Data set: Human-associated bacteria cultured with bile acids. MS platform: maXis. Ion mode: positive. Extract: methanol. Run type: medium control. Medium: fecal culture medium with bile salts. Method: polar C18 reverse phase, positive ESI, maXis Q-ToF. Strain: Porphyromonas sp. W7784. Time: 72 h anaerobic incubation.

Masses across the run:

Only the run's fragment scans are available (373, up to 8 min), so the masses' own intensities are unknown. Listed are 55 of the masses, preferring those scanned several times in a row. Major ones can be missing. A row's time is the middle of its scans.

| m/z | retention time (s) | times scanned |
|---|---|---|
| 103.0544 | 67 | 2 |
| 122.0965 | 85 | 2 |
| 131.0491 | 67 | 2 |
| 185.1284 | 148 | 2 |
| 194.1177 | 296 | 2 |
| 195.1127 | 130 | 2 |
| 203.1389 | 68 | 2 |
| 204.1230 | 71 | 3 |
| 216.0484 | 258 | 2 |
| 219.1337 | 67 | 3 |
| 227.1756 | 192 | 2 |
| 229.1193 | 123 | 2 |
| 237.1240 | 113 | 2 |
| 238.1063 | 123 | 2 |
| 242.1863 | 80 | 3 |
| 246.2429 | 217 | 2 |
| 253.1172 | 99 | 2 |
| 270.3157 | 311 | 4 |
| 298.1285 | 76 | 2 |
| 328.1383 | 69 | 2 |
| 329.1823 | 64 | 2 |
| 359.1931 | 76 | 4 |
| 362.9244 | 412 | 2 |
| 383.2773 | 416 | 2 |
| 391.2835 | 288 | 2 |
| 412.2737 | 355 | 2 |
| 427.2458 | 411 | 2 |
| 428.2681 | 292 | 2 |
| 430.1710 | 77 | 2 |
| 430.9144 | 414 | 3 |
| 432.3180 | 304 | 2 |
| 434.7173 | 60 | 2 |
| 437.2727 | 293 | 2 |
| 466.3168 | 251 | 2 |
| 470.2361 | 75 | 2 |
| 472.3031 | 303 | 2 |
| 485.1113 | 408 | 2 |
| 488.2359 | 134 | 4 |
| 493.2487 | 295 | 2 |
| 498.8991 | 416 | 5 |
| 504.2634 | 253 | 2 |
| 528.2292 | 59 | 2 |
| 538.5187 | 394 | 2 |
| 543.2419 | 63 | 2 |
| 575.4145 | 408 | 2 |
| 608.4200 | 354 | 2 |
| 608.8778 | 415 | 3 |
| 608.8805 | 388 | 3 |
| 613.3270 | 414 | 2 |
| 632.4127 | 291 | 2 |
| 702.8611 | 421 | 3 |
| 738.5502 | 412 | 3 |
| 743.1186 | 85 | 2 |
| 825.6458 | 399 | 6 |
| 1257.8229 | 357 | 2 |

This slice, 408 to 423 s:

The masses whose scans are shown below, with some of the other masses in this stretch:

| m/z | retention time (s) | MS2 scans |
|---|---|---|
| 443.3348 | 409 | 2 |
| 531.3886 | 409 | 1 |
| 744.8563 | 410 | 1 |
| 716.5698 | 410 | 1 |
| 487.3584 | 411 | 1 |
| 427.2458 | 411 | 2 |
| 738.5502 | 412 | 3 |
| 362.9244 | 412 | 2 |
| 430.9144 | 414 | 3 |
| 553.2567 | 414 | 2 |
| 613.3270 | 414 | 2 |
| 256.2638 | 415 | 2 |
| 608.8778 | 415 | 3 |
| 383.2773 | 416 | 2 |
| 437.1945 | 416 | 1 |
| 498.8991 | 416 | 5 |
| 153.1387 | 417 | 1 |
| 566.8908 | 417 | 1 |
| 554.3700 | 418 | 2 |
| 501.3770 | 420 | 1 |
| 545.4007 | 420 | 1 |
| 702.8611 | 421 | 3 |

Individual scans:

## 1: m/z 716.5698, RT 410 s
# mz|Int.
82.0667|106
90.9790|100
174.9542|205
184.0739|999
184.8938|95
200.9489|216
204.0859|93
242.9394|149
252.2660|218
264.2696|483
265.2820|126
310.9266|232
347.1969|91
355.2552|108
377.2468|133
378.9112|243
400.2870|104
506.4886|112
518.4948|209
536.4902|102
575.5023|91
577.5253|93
Tentatively the lipid SM 34:3;O2 (C39H75N2O6P, [M+NH4]+). Estimated probability 0.58.

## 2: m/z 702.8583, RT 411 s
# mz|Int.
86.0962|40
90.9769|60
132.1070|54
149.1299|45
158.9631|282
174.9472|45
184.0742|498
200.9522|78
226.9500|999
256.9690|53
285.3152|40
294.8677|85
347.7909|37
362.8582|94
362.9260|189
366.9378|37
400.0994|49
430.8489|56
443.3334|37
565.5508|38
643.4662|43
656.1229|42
Likely salt cluster ion. A better scan would help confirm this. Estimated probability 0.80.

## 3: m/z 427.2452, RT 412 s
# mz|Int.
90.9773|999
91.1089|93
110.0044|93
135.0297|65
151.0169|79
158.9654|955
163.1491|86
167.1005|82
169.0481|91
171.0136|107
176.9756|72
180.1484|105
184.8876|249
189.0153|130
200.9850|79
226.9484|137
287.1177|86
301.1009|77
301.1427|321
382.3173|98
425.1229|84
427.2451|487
Tentative composition C24H36NaO5+. A better scan would help confirm this. Much of the strong signal is not assigned to this ion.

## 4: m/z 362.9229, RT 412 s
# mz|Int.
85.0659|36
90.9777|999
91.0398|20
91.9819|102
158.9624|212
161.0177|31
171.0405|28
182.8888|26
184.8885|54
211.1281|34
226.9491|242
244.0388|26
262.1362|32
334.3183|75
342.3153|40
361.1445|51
Likely salt cluster ion. Estimated probability 0.80.

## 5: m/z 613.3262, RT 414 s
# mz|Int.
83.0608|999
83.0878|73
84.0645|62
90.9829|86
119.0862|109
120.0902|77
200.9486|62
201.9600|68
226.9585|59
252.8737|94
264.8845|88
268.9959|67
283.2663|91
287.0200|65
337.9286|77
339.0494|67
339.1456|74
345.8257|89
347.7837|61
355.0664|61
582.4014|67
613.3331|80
Tentative composition C34H37N12+. A better scan would help confirm this. Estimated probability 0.76.

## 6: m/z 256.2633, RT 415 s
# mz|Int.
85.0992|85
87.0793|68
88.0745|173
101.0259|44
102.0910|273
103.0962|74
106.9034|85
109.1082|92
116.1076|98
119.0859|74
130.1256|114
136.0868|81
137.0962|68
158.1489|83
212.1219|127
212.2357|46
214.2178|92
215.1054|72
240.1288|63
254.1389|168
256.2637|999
Assigned product ions: 214.2178 C13H28NO+, 116.1076 C6H14NO+, 102.0910 C5H12NO+. Tentative composition C16H34NO+.

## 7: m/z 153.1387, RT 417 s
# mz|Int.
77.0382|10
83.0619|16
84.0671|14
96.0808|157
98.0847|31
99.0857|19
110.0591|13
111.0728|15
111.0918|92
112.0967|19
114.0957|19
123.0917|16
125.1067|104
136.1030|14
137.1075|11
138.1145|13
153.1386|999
The ion is C9H17N2+. Estimated probability 1.00. Likely class: Azepanes.

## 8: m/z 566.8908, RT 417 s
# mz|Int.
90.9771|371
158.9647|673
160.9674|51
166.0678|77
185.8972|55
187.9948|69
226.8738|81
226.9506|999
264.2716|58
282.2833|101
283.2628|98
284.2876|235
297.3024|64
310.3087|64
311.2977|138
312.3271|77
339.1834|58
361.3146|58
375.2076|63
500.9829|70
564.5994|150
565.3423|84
Likely salt cluster ion. A better scan would help confirm this. Estimated probability 0.80.

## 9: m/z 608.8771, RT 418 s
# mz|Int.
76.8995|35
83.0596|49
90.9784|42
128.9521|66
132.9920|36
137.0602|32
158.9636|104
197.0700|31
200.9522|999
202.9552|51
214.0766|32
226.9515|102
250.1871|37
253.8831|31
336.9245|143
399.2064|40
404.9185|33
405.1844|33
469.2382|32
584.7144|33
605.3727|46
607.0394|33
Likely inorganic or metal-containing ion. Estimated probability 0.80.

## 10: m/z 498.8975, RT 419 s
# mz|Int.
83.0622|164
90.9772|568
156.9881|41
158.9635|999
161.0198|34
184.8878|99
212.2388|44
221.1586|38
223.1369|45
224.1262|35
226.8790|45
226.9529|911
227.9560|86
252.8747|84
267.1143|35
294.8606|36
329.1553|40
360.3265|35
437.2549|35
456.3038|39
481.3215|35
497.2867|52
Likely salt cluster ion. Estimated probability 0.80.

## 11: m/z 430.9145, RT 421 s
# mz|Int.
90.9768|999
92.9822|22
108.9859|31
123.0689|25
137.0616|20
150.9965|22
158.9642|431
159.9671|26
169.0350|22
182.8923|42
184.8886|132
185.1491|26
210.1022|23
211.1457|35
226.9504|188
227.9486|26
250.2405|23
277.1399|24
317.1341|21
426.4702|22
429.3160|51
Likely salt cluster ion. Estimated probability 0.84.

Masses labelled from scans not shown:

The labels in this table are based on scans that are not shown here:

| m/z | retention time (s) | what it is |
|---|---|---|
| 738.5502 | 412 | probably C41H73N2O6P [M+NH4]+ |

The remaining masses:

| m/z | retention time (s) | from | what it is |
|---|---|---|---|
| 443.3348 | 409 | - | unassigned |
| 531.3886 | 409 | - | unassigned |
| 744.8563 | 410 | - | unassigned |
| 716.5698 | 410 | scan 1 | tentatively SM 34:3;O2, C39H75N2O6P [M+NH4]+ |
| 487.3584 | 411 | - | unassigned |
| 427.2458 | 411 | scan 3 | tentatively C24H36NaO5+ (the spectrum may be mixed) |
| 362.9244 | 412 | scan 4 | probably a salt cluster ion |
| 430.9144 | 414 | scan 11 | probably a salt cluster ion |
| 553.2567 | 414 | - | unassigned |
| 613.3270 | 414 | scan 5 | tentatively C34H37N12+ |
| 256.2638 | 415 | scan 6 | tentatively C16H34NO+ |
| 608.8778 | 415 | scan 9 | probably an inorganic or metal-containing ion |
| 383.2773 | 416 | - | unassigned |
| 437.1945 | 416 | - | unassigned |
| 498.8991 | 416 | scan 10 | probably a salt cluster ion |
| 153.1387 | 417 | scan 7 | C9H17N2+ |
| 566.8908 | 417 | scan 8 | probably a salt cluster ion |
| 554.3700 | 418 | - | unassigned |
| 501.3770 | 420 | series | probably an ethoxylated polymer, in a series 44.026 Da apart in neutral mass |
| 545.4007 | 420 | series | probably an ethoxylated polymer, in a series 44.026 Da apart in neutral mass |
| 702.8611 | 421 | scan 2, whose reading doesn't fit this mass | unassigned |